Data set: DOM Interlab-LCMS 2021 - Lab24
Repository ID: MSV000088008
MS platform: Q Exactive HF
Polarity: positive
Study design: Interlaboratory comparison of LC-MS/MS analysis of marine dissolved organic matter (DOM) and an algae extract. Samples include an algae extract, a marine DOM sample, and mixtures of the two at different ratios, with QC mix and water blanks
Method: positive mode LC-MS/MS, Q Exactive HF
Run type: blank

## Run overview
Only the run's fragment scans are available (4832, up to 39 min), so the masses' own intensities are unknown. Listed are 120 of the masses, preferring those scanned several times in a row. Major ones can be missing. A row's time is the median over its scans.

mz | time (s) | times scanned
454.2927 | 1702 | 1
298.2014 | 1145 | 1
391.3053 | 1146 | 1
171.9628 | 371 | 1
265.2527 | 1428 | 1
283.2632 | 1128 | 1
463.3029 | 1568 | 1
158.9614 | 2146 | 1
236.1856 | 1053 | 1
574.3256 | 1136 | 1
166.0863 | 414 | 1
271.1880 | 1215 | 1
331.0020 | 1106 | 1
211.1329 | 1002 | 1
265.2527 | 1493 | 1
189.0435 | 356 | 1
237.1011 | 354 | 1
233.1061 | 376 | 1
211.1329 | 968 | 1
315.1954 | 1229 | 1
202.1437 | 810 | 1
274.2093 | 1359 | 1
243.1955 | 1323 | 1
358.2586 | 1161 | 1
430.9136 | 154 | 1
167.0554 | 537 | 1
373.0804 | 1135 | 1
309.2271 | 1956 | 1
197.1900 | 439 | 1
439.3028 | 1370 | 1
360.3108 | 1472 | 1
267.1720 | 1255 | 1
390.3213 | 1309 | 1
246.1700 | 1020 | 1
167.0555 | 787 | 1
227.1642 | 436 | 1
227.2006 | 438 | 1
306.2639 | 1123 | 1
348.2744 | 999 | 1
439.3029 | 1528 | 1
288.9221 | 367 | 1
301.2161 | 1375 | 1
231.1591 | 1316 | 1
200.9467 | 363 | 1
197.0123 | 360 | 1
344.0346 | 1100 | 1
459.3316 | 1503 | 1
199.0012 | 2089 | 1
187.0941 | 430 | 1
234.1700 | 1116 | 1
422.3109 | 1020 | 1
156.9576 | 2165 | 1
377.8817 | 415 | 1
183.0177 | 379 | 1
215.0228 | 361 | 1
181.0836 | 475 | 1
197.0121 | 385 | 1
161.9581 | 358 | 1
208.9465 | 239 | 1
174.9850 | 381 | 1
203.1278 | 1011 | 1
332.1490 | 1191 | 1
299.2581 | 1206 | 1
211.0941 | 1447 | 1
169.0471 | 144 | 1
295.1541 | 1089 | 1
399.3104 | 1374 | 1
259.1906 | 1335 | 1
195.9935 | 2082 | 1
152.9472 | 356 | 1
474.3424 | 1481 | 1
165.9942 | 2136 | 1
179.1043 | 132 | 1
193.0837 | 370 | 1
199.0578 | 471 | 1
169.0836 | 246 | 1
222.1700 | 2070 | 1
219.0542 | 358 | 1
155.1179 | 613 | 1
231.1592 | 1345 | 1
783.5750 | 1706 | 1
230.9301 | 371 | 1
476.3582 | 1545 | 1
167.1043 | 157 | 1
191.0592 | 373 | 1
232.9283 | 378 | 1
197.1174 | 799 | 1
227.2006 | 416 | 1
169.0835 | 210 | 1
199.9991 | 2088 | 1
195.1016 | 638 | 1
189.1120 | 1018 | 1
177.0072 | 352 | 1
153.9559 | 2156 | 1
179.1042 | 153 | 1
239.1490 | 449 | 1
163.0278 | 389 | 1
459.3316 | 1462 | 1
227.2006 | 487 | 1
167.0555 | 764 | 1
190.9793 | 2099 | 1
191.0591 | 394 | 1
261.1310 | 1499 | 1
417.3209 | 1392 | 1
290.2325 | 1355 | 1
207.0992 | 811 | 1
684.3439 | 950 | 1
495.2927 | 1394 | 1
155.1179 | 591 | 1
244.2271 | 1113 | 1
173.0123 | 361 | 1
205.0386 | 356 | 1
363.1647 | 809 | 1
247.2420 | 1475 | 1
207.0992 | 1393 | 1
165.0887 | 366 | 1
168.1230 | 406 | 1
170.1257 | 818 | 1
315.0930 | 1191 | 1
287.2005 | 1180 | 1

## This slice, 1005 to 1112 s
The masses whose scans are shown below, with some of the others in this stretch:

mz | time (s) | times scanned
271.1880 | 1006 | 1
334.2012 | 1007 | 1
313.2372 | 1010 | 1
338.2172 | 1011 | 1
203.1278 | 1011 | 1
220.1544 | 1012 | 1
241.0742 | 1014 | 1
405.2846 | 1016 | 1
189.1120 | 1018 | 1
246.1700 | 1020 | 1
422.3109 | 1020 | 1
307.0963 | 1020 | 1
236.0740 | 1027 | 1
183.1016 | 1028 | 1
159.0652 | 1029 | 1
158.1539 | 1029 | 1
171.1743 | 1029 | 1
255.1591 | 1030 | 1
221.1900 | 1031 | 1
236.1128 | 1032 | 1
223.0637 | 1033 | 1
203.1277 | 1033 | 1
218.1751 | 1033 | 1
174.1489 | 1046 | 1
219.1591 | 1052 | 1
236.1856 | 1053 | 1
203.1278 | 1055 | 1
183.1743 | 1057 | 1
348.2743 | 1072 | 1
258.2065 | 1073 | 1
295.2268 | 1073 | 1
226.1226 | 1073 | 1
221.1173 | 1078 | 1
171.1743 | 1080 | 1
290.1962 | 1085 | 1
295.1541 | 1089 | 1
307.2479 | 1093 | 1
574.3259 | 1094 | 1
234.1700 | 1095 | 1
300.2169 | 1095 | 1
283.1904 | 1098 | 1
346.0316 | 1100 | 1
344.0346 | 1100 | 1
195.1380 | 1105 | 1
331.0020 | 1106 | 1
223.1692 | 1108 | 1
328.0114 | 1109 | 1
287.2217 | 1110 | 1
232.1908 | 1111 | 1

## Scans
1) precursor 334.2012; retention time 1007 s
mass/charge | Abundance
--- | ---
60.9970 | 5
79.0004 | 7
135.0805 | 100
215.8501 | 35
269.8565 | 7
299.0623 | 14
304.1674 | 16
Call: The ion is C19H28NO4+.
Assigned peaks:
  135.0805: C9H11O+ (loss of C10H17NO3)
  304.1674: C18H24O4+•

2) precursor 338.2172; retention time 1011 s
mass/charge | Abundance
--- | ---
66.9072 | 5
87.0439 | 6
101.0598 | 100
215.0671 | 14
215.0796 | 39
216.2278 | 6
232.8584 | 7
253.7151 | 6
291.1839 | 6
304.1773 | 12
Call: Low-mass fragments fit 101.0598 C5H9O2+, 87.0439 C4H7O2+. No formula scored well. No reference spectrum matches.

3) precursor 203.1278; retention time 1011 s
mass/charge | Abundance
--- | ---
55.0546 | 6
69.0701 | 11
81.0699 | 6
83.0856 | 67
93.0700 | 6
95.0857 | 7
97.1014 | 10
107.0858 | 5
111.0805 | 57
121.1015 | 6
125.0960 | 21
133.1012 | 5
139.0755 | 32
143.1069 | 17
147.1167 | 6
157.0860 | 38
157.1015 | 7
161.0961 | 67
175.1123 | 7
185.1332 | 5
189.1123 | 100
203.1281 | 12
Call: [M+H]+ of C10H18O4; a weak lead is Sebacic acid, O=C(O)CCCCCCCCC(=O)O or something close to it.
Assigned peaks:
  55.0546: C4H7+ (loss of C6H12O4)
  69.0701: C5H9+ (loss of C5H10O4)
  81.0699: C6H9+ (loss of C4H10O4)
  83.0856: C6H11+ (loss of C4H8O4)
  93.0700: C7H9+
  95.0857: C7H11+ (loss of C3H8O4)
  97.1014: C7H13+ (loss of C3H6O4)
  107.0858: C8H11+
  111.0805: C7H11O+ (loss of C3H8O3)
  121.1015: C9H13+
  125.0960: C8H13O+ (loss of C2H6O3)
  139.0755: C8H11O2+
  143.1069: C8H15O2+ (loss of C2H4O2)
  157.0860: C8H13O3+ (loss of C2H6O)
  189.1123: C9H17O4+ (loss of CH2)
  203.1281: C10H19O4+ precursor
Candidates for C10H18O4 [M+H]+, with the chance of each:
  Sebacic acid, O=C(O)CCCCCCCCC(=O)O (18%)
  COC(=O)CCCCCCCC(=O)O (5%)
  none of these (77%)

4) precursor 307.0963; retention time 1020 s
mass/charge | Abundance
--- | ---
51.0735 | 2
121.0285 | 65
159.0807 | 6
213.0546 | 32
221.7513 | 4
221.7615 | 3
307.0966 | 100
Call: The ion is C19H15O4+.
Assigned peaks:
  121.0285: C7H5O2+ (loss of C12H10O2)
  159.0807: C11H11O+ (loss of C8H4O3)
  213.0546: C13H9O3+ (loss of C6H6O)
  307.0966: C19H15O4+ precursor

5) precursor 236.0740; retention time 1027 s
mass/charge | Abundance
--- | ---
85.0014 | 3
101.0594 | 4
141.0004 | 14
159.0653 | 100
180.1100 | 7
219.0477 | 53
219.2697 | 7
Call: The ion is C12H14NO2S+. A better scan would help confirm this.

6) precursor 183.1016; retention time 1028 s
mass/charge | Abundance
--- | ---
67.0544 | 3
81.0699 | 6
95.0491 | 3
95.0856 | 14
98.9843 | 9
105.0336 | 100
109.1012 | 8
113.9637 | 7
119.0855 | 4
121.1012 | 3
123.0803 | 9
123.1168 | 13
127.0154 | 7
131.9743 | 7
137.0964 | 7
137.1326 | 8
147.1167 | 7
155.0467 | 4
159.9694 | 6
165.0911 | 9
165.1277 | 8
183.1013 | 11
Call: Likely formula C10H14O3 ([M+H]+, ion C10H15O3+).
Assigned peaks:
  81.0699: C6H9+ (loss of C4H6O3)
  95.0856: C7H11+ (loss of C3H4O3)
  105.0336: C7H5O+
  109.1012: C8H13+ (loss of C2H2O3)
  123.0803: C8H11O+ (loss of C2H4O2)
  137.0964: C9H13O+ (loss of CH2O2)
  165.0911: C10H13O2+ (loss of H2O)
  183.1013: C10H15O3+ precursor

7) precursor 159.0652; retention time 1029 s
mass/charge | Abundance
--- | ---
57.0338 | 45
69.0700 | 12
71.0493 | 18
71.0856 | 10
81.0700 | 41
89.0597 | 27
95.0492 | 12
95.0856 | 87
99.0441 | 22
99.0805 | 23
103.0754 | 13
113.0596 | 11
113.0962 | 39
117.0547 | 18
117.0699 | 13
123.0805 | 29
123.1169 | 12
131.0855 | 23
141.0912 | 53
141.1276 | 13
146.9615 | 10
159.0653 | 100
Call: The ion is C7H11O4+. May be an in-source fragment.

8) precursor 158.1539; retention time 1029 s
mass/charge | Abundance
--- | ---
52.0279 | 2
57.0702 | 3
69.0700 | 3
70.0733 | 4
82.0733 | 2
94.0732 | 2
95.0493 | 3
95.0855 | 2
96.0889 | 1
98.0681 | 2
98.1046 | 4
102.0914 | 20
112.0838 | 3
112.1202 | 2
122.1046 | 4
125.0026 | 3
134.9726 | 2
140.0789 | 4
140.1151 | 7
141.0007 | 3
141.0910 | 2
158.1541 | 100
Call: The ion is C9H20NO+.

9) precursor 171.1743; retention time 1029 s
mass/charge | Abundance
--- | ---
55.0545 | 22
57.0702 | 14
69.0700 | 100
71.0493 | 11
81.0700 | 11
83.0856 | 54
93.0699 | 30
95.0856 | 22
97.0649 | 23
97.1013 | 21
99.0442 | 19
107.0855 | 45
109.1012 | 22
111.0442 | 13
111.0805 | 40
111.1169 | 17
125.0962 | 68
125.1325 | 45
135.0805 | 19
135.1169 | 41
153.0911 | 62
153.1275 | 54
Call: Likely formula C11H22O ([M+H]+, ion C11H23O+).

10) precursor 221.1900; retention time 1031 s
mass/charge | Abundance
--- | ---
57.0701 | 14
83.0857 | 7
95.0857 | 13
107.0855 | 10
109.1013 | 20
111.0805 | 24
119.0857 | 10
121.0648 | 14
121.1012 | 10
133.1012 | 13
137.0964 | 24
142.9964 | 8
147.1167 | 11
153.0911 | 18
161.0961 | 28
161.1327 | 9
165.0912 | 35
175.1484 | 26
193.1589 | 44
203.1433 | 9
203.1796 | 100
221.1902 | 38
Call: Likely formula C15H24O ([M+H]+, ion C15H25O+).
Assigned peaks:
  57.0701: C4H9+ (loss of C11H16O)
  83.0857: C6H11+ (loss of C9H14O)
  95.0857: C7H11+ (loss of C8H14O)
  107.0855: C8H11+ (loss of C7H14O)
  109.1013: C8H13+ (loss of C7H12O)
  111.0805: C7H11O+ (loss of C8H14)
  119.0857: C9H11+ (loss of C6H14O)
  121.0648: C8H9O+ (loss of C7H16)
  121.1012: C9H13+ (loss of C6H12O)
  133.1012: C10H13+ (loss of C5H12O)
  137.0964: C9H13O+ (loss of C6H12)
  147.1167: C11H15+ (loss of C4H10O)
  161.1327: C12H17+ (loss of C3H8O)
  175.1484: C13H19+ (loss of C2H6O)
  193.1589: C13H21O+ (loss of C2H4)
  203.1796: C15H23+ (loss of H2O)
  221.1902: C15H25O+ precursor
Candidates for C15H24O [M+H]+, with the chance of each:
  b-Caryophyllene oxide, C=C1CCC2OC2(C)CCC2C1CC2(C)C (17%)
  .alpha.-Cedr-8(15)ene-9-ol, C=C1C(O)CC23CC1C(C)(C)C2CCC3C (4%)
  none of these (79%)

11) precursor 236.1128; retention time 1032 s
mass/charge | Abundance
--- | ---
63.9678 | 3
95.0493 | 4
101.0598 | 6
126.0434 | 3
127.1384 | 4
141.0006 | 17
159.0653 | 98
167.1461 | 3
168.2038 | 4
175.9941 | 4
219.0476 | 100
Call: Tentatively triacetin, CC(=O)OCC(COC(C)=O)OC(C)=O (C9H14O6, [M+NH4]+).

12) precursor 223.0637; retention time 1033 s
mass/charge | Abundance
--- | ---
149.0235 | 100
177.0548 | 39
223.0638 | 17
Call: Likely calcium adduct ion: CaC10H15O3+.

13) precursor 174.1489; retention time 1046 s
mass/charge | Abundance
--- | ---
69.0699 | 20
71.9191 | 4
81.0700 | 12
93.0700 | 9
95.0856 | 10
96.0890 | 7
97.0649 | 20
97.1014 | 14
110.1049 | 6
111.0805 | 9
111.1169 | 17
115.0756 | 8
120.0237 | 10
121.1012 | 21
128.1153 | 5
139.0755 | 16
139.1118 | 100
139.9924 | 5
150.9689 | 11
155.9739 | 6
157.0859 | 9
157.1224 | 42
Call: Likely formula C9H16O2 ([M+NH4]+, ion C9H20NO2+). Class: Lactones.
Assigned peaks:
  69.0699: C5H9+ (loss of C4H11NO2)
  81.0700: C6H9+
  93.0700: C7H9+
  95.0856: C7H11+
  97.0649: C6H9O+
  97.1014: C7H13+ (loss of C2H7NO2)
  111.0805: C7H11O+
  111.1169: C8H15+ (loss of CH5NO2)
  115.0756: C6H11O2+ (loss of C3H9N)
  121.1012: C9H13+ (loss of 2 H2O + NH3)
  139.1118: C9H15O+ (loss of H2O + NH3)
  157.1224: C9H17O2+ (loss of NH3)
Candidates for C9H16O2 [M+NH4]+, with the chance of each:
  -Nonanolactone, CCCCCC1CCC(=O)O1 (19%)
  3-Methyl-4-octanolide, CCCCC1OC(=O)CC1C (11%)
  6-methyl-6-propyloxan-2-one, CCCC1(C)CCCC(=O)O1 (7%)
  6,6-diethyloxan-2-one, CCC1(CC)CCCC(=O)O1 (6%)
  4-methyl-4-pentyloxetan-2-one, CCCCCC1(C)CC(=O)O1 (4%)
  none of these (53%)

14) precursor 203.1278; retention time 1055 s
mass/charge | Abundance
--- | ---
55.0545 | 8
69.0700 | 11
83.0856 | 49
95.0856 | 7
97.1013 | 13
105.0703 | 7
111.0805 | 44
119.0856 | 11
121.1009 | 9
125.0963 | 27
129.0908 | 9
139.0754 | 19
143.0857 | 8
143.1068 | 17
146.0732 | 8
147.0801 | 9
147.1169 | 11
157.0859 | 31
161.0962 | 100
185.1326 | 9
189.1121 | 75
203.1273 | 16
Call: The ion is C10H19O4+.
Assigned peaks:
  55.0545: C4H7+ (loss of C6H12O4)
  69.0700: C5H9+ (loss of C5H10O4)
  83.0856: C6H11+ (loss of C4H8O4)
  95.0856: C7H11+ (loss of C3H8O4)
  97.1013: C7H13+ (loss of C3H6O4)
  105.0703: C8H9+
  111.0805: C7H11O+ (loss of C3H8O3)
  119.0856: C9H11+
  121.1009: C9H13+
  125.0963: C8H13O+ (loss of C2H6O3)
  129.0908: C7H13O2+ (loss of C3H6O2)
  139.0754: C8H11O2+
  143.1068: C8H15O2+ (loss of C2H4O2)
  157.0859: C8H13O3+ (loss of C2H6O)
  189.1121: C9H17O4+ (loss of CH2)
  203.1273: C10H19O4+ precursor

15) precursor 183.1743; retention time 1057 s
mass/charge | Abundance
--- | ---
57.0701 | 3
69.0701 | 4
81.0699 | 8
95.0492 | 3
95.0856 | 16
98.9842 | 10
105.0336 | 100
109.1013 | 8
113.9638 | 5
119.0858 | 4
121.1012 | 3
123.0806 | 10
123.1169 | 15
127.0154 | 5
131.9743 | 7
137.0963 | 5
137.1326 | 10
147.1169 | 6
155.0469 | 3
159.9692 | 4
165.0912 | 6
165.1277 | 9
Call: Likely formula C12H22O ([M+H]+, ion C12H23O+). Some main peaks are unassigned, so the spectrum may be mixed.

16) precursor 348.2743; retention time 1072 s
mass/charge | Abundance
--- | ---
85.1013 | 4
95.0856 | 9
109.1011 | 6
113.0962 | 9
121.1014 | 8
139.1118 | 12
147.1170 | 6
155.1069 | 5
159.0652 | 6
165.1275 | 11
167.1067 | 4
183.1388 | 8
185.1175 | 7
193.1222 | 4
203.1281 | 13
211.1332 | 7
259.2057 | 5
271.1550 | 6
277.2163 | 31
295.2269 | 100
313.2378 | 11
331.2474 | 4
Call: A weak lead: FA 18:1;O3, C18H34O5, [M+NH4]+.
Assigned peaks:
  85.1013: C6H13+
  95.0856: C7H11+
  109.1011: C8H13+
  113.0962: C7H13O+
  121.1014: C9H13+
  139.1118: C9H15O+
  147.1170: C11H15+
  155.1069: C9H15O2+
  159.0652: C7H11O4+
  165.1275: C11H17O+
  167.1067: C10H15O2+
  183.1388: C11H19O2+
  185.1175: C10H17O3+
  203.1281: C10H19O4+ (loss of C8H19NO)
  259.2057: C18H27O+
  277.2163: C18H29O2+
  295.2269: C18H31O3+ (loss of 2 H2O + NH3)
  313.2378: C18H33O4+ (loss of H2O + NH3)
  331.2474: C18H35O5+ (loss of NH3)

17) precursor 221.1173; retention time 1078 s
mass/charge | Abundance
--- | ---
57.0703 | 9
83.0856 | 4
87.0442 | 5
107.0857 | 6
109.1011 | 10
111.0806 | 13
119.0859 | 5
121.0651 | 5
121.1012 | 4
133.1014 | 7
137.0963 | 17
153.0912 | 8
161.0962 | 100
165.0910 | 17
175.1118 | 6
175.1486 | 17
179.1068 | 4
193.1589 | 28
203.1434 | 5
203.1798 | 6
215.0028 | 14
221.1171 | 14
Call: Likely formula C13H16O3 ([M+H]+, ion C13H17O3+).
Assigned peaks:
  57.0703: C4H9+ (loss of C9H8O3)
  83.0856: C6H11+ (loss of C7H6O3)
  87.0442: C4H7O2+ (loss of C9H10O)
  107.0857: C8H11+ (loss of C5H6O3)
  109.1011: C8H13+ (loss of C5H4O3)
  111.0806: C7H11O+ (loss of C6H6O2)
  119.0859: C9H11+ (loss of C4H6O3)
  121.0651: C8H9O+ (loss of C5H8O2)
  121.1012: C9H13+ (loss of C4H4O3)
  133.1014: C10H13+ (loss of C3H4O3)
  137.0963: C9H13O+ (loss of C4H4O2)
  153.0912: C9H13O2+ (loss of C4H4O)
  161.0962: C11H13O+ (loss of C2H4O2)
  165.0910: C10H13O2+ (loss of C3H4O)
  175.1118: C12H15O+ (loss of CH2O2)
  221.1171: C13H17O3+ precursor

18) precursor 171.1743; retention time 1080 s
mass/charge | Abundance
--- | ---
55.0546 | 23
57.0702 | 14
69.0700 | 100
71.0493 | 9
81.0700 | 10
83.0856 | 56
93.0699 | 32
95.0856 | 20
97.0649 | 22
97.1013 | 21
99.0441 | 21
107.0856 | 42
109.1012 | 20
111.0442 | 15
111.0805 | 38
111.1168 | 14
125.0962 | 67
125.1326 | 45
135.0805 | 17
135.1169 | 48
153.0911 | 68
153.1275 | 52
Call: Likely formula C11H22O ([M+H]+, ion C11H23O+).

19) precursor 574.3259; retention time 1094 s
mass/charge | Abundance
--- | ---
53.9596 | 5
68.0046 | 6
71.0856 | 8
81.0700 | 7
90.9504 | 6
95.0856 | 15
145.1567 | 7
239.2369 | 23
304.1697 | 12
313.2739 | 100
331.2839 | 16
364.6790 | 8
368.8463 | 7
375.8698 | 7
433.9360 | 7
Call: A weak lead: SQMG 16:0, C25H48O11S, [M+NH4]+.
Assigned peaks:
  71.0856: C5H11+
  81.0700: C6H9+
  95.0856: C7H11+
  239.2369: C16H31O+
  304.1697: C21H22NO+
  313.2739: C19H37O3+
  331.2839: C19H39O4+

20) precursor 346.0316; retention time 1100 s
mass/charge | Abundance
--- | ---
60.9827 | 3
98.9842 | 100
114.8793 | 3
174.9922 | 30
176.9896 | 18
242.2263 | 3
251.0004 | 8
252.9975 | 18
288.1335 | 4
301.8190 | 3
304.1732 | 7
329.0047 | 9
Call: Likely formula C9H18Cl3O4P ([M+NH4]+, ion C9H22Cl3NO4P+). Class: Organic phosphoric acids and derivatives. The selected precursor is its M+2 isotope peak.

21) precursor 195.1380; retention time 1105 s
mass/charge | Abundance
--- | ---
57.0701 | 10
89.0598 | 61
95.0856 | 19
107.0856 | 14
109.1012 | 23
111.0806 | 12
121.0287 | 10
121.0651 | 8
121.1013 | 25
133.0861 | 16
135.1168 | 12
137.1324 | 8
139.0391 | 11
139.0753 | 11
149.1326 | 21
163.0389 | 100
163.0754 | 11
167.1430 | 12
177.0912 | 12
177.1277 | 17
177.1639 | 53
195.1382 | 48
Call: The ion is C12H19O2+.
Assigned peaks:
  57.0701: C4H9+ (loss of C8H10O2)
  95.0856: C7H11+ (loss of C5H8O2)
  107.0856: C8H11+ (loss of C4H8O2)
  109.1012: C8H13+ (loss of C4H6O2)
  111.0806: C7H11O+ (loss of C5H8O)
  121.0651: C8H9O+ (loss of C4H10O)
  121.1013: C9H13+ (loss of C3H6O2)
  135.1168: C10H15+ (loss of C2H4O2)
  137.1324: C10H17+ (loss of C2H2O2)
  139.0753: C8H11O2+ (loss of C4H8)
  149.1326: C11H17+ (loss of CH2O2)
  167.1430: C11H19O+ (loss of CO)
  177.1277: C12H17O+ (loss of H2O)
  195.1382: C12H19O2+ precursor

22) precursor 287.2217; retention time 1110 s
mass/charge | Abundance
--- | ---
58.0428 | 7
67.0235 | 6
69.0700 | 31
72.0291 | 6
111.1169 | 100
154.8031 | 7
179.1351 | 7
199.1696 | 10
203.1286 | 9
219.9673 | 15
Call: Likely 2,2,4-Trimethyl-1,3-pentadienol diisobutyrate, CC(C)C(=O)OCC(C)(C)C(OC(=O)C(C)C)C(C)C or a close isomer (C16H30O4, [M+H]+). Class: Carboxylic acids and derivatives.
Assigned peaks:
  69.0700: C5H9+
  111.1169: C8H15+ (loss of C8H16O4)
  199.1696: C12H23O2+ (loss of C4H8O2)
  203.1286: C10H19O4+ (loss of C6H12)
Candidates for C16H30O4 [M+H]+, with the chance of each:
  2,2,4-Trimethyl-1,3-pentadienol diisobutyrate, CC(C)C(=O)OCC(C)(C)C(OC(=O)C(C)C)C(C)C (44%)
  none of these (56%)

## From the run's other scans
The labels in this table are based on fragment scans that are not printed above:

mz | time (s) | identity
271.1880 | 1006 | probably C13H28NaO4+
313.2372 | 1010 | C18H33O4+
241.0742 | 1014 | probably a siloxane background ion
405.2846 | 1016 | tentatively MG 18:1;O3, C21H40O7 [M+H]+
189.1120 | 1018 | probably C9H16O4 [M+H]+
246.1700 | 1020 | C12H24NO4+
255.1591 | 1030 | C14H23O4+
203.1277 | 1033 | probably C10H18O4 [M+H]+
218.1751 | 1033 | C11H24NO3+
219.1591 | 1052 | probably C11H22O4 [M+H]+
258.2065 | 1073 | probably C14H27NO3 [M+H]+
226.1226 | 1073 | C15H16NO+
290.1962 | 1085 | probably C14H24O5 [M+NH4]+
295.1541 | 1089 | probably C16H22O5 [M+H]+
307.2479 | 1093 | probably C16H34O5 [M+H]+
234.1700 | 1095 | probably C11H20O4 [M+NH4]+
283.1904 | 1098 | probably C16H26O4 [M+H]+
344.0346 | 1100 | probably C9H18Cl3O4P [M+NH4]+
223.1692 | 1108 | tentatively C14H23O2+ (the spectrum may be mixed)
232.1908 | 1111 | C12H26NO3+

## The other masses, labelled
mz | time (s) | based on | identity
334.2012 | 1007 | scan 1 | C19H28NO4+
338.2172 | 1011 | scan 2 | unlabelled
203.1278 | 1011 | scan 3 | tentatively Sebacic acid or an isomer, C10H18O4 [M+H]+
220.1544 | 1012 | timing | probably [M+NH4]+ of the molecule that gives 203.1278 (tentatively Sebacic acid or an isomer)
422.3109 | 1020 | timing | probably [M+NH4]+ of the molecule that gives 405.2846 (tentatively MG 18:1;O3)
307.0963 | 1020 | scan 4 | C19H15O4+
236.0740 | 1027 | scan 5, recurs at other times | probably C12H14NO2S+ (perhaps background, or a peak's tail)
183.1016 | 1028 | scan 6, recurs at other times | probably C10H14O3 [M+H]+ (perhaps background, or a peak's tail)
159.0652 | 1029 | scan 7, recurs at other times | probably C7H11O4+ (perhaps background, or a peak's tail)
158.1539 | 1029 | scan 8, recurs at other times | probably C9H20NO+ (perhaps background, or a peak's tail)
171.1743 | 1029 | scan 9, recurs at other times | probably C11H22O [M+H]+ (perhaps background, or a peak's tail)
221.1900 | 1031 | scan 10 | probably C15H24O [M+H]+
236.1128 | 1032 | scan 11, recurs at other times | tentatively triacetin, C9H14O6 [M+NH4]+ (perhaps background, or a peak's tail)
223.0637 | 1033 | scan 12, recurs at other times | probably a calcium adduct ion (perhaps background, or a peak's tail)
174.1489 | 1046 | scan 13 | probably C9H16O2 [M+NH4]+
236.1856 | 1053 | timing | probably [M+NH4]+ of the molecule that gives 219.1591 (C11H22O4)
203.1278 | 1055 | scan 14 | C10H19O4+
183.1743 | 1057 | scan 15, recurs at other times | probably C12H22O [M+H]+ (the spectrum may be mixed) (perhaps background, or a peak's tail)
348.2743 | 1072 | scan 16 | tentatively FA 18:1;O3, C18H34O5 [M+NH4]+
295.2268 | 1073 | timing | probably [M+H-2H2O]+ of the molecule that gives 348.2743 (tentatively FA 18:1;O3)
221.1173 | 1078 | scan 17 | probably C13H16O3 [M+H]+
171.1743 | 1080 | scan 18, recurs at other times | probably C11H22O [M+H]+ (perhaps background, or a peak's tail)
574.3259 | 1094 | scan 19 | tentatively SQMG 16:0, C25H48O11S [M+NH4]+
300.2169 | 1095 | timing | probably [M+NH4]+ of the molecule that gives 283.1904 (C16H26O4)
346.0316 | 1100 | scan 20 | perhaps an isotope peak of C9H22Cl3NO4P+
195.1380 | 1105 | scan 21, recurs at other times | C12H19O2+ (perhaps background, or a peak's tail)
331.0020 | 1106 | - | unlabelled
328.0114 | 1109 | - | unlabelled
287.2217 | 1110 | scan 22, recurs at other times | likely 2,2,4-Trimethyl-1,3-pentadienol diisobutyrate or an isomer, C16H30O4 [M+H]+, usually a lab contaminant (perhaps background, or a peak's tail)

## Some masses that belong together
- At 1011 s, 2 masses probably come from one molecule, tentatively Sebacic acid or an isomer (C10H18O4): 203.1278 [M+H]+ and 220.1544 [M+NH4]+.
- At 1016 s, 2 masses probably come from one molecule, tentatively MG 18:1;O3 (C21H40O7): 405.2846 [M+H]+ and 422.3109 [M+NH4]+.
- At 1052 s, 2 masses probably come from one molecule, C11H22O4: 219.1591 [M+H]+ and 236.1856 [M+NH4]+.
- At 1072 s, 2 masses probably come from one molecule, tentatively FA 18:1;O3 (C18H34O5): 348.2743 [M+NH4]+ and 295.2268 [M+H-2H2O]+.
- At 1098 s, 2 masses probably come from one molecule, C16H26O4: 283.1904 [M+H]+ and 300.2169 [M+NH4]+.